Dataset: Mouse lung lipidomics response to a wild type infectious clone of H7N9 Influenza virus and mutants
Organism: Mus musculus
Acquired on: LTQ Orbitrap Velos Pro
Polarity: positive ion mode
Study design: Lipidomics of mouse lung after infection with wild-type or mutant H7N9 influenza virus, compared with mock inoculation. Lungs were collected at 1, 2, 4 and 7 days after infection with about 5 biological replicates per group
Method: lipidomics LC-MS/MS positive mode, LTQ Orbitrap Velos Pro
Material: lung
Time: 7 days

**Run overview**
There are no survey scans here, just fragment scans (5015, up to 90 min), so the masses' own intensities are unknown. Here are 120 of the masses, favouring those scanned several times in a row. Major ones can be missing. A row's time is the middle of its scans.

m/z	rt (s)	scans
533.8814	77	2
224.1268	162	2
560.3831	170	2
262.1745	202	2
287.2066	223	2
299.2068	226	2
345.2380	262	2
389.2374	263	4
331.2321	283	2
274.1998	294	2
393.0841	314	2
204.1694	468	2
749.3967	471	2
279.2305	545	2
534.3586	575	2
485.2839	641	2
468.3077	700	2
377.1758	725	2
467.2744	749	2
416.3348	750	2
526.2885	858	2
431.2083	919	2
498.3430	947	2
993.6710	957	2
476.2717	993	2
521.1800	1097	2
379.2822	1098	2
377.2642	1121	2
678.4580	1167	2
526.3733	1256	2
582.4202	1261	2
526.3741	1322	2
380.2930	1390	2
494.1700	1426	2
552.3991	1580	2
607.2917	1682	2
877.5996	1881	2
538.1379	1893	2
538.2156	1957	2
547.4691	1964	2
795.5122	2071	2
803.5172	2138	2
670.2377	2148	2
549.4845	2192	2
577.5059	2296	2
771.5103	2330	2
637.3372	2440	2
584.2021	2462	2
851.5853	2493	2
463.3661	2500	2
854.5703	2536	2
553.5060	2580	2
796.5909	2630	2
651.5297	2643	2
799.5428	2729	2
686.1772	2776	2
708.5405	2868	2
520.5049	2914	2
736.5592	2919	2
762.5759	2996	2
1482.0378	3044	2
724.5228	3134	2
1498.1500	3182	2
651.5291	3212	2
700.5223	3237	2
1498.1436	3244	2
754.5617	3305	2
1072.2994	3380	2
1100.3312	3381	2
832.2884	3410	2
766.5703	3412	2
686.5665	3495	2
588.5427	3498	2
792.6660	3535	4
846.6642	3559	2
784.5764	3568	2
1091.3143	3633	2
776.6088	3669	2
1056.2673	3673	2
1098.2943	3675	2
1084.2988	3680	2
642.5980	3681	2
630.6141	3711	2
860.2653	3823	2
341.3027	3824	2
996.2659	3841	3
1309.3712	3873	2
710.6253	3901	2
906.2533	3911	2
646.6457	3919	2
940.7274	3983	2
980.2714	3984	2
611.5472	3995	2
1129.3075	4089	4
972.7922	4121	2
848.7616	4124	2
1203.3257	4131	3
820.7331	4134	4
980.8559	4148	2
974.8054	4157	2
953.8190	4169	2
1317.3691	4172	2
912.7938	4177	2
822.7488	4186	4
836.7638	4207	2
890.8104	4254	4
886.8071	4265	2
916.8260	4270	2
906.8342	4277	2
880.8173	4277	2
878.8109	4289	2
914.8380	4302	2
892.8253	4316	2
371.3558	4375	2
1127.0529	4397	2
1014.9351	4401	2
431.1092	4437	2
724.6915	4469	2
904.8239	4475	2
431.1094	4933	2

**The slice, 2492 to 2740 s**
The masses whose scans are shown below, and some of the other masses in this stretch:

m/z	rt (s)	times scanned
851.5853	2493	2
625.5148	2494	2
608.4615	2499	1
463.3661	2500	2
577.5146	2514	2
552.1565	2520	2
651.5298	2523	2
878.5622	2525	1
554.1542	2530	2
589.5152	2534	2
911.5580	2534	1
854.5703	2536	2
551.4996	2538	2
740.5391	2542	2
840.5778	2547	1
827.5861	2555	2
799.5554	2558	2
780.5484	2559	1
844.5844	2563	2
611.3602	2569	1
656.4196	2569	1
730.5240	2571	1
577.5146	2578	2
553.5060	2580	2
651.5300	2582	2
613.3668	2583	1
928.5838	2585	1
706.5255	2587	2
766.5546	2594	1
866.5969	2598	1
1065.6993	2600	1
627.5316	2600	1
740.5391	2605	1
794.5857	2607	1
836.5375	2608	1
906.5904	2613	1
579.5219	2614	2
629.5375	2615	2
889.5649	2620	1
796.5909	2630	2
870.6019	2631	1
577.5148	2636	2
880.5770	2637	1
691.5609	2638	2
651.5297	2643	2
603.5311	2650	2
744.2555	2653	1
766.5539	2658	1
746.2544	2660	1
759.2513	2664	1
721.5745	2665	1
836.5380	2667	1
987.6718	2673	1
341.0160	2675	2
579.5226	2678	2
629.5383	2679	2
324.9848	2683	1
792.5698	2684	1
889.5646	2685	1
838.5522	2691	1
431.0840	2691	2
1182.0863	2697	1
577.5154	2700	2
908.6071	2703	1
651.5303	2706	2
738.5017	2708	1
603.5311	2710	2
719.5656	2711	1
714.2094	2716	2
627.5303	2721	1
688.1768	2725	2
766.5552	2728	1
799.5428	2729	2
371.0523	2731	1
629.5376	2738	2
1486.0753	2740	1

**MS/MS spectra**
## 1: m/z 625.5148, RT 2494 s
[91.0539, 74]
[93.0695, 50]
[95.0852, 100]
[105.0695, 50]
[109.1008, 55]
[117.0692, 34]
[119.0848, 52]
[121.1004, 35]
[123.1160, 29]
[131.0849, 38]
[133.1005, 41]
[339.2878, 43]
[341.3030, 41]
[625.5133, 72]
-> Assigned ions: 95.0852 C7H11+, 91.0539 C7H7+. Likely formula C41H70O5 ([M+H-H2O]+, ion C41H69O4+). (p = 0.97) Likely class: Glycerolipids.

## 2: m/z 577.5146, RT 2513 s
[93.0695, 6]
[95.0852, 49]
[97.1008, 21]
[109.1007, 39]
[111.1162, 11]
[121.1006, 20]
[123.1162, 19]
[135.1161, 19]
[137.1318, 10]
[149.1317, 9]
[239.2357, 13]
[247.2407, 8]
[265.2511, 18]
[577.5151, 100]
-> Fragment formulas: 121.1006 C9H13+, 109.1007 C8H13+, 97.1008 C7H13+, 95.0852 C7H11+. Composition C37H69O4+; not identified further. (p = 1.00) Likely class: Glycerolipids.

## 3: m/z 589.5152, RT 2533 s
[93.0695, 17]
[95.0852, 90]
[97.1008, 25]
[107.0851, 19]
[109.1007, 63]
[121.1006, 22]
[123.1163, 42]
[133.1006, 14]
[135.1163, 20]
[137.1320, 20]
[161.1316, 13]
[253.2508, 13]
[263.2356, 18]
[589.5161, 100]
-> Peaks explained: 109.1007 C8H13+, 95.0852 C7H11+. Composition C38H69O4+; not identified further. (p = 1.00) Likely class: Glycerolipids.

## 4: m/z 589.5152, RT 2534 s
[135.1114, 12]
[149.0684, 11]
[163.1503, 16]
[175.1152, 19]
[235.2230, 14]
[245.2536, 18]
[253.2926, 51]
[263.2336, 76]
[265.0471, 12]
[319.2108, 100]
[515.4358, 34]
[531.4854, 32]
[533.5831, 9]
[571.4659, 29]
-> Ion formula probably C38H69O4+. Much of the strong signal is not assigned to this ion.

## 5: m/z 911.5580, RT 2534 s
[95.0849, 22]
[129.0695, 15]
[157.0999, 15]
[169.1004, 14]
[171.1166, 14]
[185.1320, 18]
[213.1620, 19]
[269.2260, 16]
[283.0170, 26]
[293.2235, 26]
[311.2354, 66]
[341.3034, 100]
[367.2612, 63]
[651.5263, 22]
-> Fragments: 341.3034 C21H41O3+, 311.2354 C22H31O+. Likely formula C49H83O13P ([M+H]+, ion C49H84O13P+). (p = 0.89) Likely class: Glycerophospholipids.

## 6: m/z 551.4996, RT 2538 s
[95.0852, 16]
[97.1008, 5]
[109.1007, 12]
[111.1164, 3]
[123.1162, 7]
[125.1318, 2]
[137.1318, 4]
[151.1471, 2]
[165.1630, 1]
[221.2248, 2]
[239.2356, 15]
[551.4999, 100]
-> Fragments: 239.2356 C16H31O+, 137.1318 C10H17+, 123.1162 C9H15+, 109.1007 C8H13+, 97.1008 C7H13+, 95.0852 C7H11+. Composition C35H67O4+; not identified further. (p = 1.00) Likely class: Glycerolipids.

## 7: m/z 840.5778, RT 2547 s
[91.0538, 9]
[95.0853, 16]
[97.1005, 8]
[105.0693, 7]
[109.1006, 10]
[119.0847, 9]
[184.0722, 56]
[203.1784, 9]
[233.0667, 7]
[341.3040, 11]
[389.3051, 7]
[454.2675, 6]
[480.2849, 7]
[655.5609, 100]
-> Low-mass fragments fit 119.0847 C9H11+, 109.1006 C8H13+, 97.1005 C7H13+, 95.0853 C7H11+, 91.0538 C7H7+. No confident formula. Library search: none.

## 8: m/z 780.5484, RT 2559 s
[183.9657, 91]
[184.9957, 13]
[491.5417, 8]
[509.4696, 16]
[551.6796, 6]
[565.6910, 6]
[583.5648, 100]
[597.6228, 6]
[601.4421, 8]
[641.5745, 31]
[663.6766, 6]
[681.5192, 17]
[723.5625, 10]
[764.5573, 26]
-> Assigned product ions: 681.5192 C40H74O6P+, 583.5648 C37H75O4+, 509.4696 C36H61O+. Likely the lipid PC 36:5 (C44H79NO8P, [M]+). (p = 0.76)

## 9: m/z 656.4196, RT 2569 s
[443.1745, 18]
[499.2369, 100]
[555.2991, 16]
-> Formula candidates: C31H62NO13+, score 0.20. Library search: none.

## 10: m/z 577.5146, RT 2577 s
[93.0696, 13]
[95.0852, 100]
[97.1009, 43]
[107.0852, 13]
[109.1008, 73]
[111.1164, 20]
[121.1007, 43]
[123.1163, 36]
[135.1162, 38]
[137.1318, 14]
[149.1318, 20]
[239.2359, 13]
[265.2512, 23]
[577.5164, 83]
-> Assigned product ions: 135.1162 C10H15+, 123.1163 C9H15+, 121.1007 C9H13+, 109.1008 C8H13+, 97.1009 C7H13+, 95.0852 C7H11+. Composition C37H69O4+; not identified further. (p = 1.00) Likely class: Glycerolipids.

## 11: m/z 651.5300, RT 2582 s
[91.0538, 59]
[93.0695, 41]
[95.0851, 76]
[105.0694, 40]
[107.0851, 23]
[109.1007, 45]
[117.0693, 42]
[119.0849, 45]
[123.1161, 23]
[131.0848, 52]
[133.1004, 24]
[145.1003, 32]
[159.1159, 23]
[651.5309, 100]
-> Assigned ions: 131.0848 C10H11+, 109.1007 C8H13+, 95.0851 C7H11+, 91.0538 C7H7+. Likely formula C43H72O5 ([M+H-H2O]+, ion C43H71O4+). (p = 0.95) Likely class: Glycerolipids.

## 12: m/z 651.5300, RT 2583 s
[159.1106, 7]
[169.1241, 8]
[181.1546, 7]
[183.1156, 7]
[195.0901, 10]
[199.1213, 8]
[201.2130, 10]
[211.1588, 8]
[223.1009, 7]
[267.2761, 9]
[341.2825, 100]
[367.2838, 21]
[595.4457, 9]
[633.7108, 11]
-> Fragment formulas: 367.2838 C22H39O4+, 341.2825 C24H37O+, 183.1156 C14H15+. Ion formula probably C43H71O4+. (p = 0.77) Likely class: Glycerolipids.

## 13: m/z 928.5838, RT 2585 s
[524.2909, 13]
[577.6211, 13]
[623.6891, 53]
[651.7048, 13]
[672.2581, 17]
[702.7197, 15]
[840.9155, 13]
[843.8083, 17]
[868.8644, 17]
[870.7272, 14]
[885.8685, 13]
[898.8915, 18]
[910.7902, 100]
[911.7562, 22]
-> Ion formula probably C49H87NO13P+. Much of the strong signal is not assigned to this ion.

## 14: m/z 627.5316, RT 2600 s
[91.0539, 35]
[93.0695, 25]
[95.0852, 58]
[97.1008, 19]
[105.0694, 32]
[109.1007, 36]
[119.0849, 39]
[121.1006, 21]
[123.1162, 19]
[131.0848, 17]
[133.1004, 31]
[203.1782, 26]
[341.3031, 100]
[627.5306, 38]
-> Assigned ions: 341.3031 C21H41O3+, 119.0849 C9H11+, 109.1007 C8H13+, 105.0694 C8H9+, 95.0852 C7H11+, 91.0539 C7H7+. Likely formula C41H72O5 ([M+H-H2O]+, ion C41H71O4+). (p = 0.95) Likely class: Glycerolipids.

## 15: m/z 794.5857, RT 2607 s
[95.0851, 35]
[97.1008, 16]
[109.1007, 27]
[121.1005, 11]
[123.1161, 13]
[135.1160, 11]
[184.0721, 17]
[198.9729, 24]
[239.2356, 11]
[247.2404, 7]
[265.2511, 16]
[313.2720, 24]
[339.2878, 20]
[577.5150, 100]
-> Assigned ions: 577.5150 C37H69O4+, 339.2878 C21H39O3+, 313.2720 C19H37O3+, 184.0721 C5H15NO4P+, 109.1007 C8H13+, 95.0851 C7H11+. Ion formula probably C42H85NO10P+. (p = 0.69)

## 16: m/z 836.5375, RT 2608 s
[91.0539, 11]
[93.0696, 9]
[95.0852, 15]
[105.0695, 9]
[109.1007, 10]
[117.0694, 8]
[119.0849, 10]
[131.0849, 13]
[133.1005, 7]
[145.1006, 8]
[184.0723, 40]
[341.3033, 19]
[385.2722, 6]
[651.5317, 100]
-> PS 40:6, C46H78NO10P, [M+H]+; phosphatidylserine by its class-specific fragments.

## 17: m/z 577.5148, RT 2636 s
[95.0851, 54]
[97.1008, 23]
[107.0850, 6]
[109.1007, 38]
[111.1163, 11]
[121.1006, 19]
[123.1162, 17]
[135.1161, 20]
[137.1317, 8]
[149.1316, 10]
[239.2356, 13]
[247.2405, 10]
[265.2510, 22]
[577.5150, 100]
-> Composition C37H69O4+; not identified further. (p = 1.00) Likely class: Glycerolipids.

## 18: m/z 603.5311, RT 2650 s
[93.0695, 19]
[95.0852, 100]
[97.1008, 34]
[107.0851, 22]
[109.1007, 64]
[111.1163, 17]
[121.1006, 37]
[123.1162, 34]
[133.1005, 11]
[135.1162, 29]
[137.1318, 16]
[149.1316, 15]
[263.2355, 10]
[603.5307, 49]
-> Assigned product ions: 109.1007 C8H13+, 95.0852 C7H11+. Likely formula C39H72O5 ([M+H-H2O]+, ion C39H71O4+). (p = 0.92) Likely class: Glycerolipids.

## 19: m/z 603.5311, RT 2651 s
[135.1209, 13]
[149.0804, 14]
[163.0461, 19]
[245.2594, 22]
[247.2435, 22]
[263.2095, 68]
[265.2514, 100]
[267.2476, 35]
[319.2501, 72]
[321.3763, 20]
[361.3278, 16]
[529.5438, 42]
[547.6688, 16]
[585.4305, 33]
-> Peaks explained: 361.3278 C21H45O4+, 265.2514 C18H33O+. Likely formula C39H72O5 ([M+H-H2O]+, ion C39H71O4+).

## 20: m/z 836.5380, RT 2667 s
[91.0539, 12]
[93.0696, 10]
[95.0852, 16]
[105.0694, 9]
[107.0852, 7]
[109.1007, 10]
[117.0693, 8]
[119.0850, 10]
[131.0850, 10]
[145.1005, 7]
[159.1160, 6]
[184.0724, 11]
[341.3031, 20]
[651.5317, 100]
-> Assigned product ions: 341.3031 C21H41O3+, 131.0850 C10H11+, 95.0852 C7H11+, 91.0539 C7H7+. phosphatidylserine; PS 40:6; C46H78NO10P; [M+H]+.

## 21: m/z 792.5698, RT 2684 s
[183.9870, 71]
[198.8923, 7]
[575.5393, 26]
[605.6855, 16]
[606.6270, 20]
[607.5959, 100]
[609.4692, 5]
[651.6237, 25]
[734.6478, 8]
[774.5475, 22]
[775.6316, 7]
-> Ion formula probably C42H83NO10P+.

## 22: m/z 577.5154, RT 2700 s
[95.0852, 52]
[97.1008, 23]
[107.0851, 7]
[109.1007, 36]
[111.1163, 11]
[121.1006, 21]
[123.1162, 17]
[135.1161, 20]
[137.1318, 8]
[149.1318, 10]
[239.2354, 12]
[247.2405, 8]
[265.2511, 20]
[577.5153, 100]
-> Assigned ions: 109.1007 C8H13+, 97.1008 C7H13+, 95.0852 C7H11+. Composition C37H69O4+; not identified further. (p = 1.00) Likely class: Glycerolipids.

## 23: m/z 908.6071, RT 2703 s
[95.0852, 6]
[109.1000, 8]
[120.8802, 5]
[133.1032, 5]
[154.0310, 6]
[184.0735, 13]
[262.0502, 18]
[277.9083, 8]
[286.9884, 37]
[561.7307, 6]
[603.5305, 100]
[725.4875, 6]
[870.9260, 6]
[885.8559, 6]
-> Low-mass fragments fit 109.1000 C8H13+, 95.0852 C7H11+. No confident formula. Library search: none.

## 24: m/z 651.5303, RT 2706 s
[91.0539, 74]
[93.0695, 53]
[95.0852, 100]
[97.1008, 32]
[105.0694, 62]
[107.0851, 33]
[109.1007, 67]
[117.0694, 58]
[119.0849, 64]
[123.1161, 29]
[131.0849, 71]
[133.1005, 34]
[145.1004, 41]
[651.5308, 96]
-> Fragment formulas: 95.0852 C7H11+, 91.0539 C7H7+. Likely formula C43H72O5 ([M+H-H2O]+, ion C43H71O4+). (p = 0.95) Likely class: Glycerolipids.

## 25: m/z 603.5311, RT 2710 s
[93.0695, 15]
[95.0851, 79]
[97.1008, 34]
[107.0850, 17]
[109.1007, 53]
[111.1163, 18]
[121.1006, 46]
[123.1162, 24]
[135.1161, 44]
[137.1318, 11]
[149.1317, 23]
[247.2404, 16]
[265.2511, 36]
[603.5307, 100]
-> Assigned ions: 265.2511 C18H33O+, 135.1161 C10H15+, 121.1006 C9H13+, 109.1007 C8H13+, 97.1008 C7H13+, 95.0851 C7H11+. Likely formula C39H72O5 ([M+H-H2O]+, ion C39H71O4+). (p = 0.96) Likely class: Glycerolipids.

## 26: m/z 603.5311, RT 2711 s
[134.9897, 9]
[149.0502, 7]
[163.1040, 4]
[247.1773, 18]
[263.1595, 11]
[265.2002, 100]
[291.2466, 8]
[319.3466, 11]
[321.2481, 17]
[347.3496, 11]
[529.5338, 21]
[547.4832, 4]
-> Mass differences fit C2H2O3 to 529.5338. Ion formula probably C39H71O4+.

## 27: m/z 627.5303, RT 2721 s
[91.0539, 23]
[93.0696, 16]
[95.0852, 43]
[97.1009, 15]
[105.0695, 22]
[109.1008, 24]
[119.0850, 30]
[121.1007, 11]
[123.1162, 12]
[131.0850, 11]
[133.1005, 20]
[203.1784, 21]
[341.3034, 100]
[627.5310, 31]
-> Peaks explained: 341.3034 C21H41O3+, 119.0850 C9H11+, 95.0852 C7H11+. Likely formula C41H72O5 ([M+H-H2O]+, ion C41H71O4+). (p = 0.95) Likely class: Glycerolipids.

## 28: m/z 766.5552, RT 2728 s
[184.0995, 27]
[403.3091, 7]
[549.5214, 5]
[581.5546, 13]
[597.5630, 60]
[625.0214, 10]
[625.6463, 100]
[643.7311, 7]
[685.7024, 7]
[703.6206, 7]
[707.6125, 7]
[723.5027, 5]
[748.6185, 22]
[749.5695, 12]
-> Ion formula probably C40H81NO10P+. Much of the strong signal is not assigned to this ion.

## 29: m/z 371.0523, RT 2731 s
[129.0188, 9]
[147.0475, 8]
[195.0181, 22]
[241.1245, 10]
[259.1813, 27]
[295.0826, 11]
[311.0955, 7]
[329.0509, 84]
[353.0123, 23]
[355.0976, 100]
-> Reads as metal adduct ion. This scan alone may not settle the call. (p = 0.76)

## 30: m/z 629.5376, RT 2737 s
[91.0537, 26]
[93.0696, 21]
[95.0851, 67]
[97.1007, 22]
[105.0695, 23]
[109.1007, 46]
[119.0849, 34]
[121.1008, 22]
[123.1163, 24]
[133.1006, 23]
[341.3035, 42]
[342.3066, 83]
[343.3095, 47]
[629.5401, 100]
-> Low-mass fragments fit 123.1163 C9H15+, 119.0849 C9H11+, 109.1007 C8H13+, 95.0851 C7H11+, 91.0537 C7H7+. Possible markers: 91.0537 (benzyl or tropylium). No confident formula. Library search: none.

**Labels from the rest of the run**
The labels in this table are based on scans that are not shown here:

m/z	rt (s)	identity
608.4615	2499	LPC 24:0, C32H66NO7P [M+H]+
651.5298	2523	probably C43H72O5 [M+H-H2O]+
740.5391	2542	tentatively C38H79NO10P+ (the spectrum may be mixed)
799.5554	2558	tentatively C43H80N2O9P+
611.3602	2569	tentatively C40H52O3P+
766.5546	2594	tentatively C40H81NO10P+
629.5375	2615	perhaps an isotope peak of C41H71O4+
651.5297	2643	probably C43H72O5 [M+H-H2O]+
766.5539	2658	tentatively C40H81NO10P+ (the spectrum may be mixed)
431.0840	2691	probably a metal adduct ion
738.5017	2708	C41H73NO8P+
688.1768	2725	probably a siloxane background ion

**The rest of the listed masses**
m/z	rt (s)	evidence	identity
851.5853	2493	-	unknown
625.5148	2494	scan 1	probably C41H70O5 [M+H-H2O]+
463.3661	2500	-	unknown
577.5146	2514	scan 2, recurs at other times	C37H69O4+ (perhaps background, or a peak's tail)
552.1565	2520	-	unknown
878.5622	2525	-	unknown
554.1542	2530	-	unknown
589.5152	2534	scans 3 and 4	C38H69O4+
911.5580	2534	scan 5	probably C49H83O13P [M+H]+
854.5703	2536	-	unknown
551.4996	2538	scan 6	C35H67O4+
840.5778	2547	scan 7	unknown
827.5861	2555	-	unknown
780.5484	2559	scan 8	likely PC 36:5, C44H79NO8P [M]+
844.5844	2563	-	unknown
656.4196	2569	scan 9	unknown
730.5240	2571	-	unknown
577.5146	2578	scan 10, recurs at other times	C37H69O4+ (perhaps background, or a peak's tail)
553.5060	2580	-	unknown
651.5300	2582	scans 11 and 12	probably C43H72O5 [M+H-H2O]+
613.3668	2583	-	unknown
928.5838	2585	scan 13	tentatively C49H87NO13P+ (the spectrum may be mixed)
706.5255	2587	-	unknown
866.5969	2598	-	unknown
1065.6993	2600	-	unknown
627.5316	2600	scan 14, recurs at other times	probably C41H72O5 [M+H-H2O]+ (perhaps background, or a peak's tail)
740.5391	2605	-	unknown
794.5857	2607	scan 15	tentatively C42H85NO10P+
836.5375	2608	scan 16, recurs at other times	PS 40:6, C46H78NO10P [M+H]+ (perhaps background, or a peak's tail)
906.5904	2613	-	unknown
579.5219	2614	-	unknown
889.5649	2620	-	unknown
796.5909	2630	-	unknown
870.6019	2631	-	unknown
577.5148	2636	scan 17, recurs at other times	C37H69O4+ (perhaps background, or a peak's tail)
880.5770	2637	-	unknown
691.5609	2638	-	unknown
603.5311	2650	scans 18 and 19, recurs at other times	probably C39H72O5 [M+H-H2O]+ (perhaps background, or a peak's tail)
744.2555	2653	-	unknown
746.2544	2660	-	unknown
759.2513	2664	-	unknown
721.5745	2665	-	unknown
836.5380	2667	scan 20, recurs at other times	PS 40:6, C46H78NO10P [M+H]+ (perhaps background, or a peak's tail)
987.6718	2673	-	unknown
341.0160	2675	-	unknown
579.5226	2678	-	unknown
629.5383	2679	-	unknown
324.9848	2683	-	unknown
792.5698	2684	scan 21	tentatively C42H83NO10P+
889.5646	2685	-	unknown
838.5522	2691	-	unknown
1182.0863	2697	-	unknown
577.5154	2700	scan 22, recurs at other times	C37H69O4+ (perhaps background, or a peak's tail)
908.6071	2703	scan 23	unknown
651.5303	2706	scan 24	probably C43H72O5 [M+H-H2O]+
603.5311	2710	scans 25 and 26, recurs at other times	probably C39H72O5 [M+H-H2O]+ (perhaps background, or a peak's tail)
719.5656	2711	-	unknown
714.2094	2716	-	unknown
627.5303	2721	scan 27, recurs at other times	probably C41H72O5 [M+H-H2O]+ (perhaps background, or a peak's tail)
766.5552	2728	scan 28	tentatively C40H81NO10P+ (the spectrum may be mixed)
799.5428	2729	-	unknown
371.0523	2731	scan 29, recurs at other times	probably a metal adduct ion (perhaps background, or a peak's tail)
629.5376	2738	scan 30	unknown
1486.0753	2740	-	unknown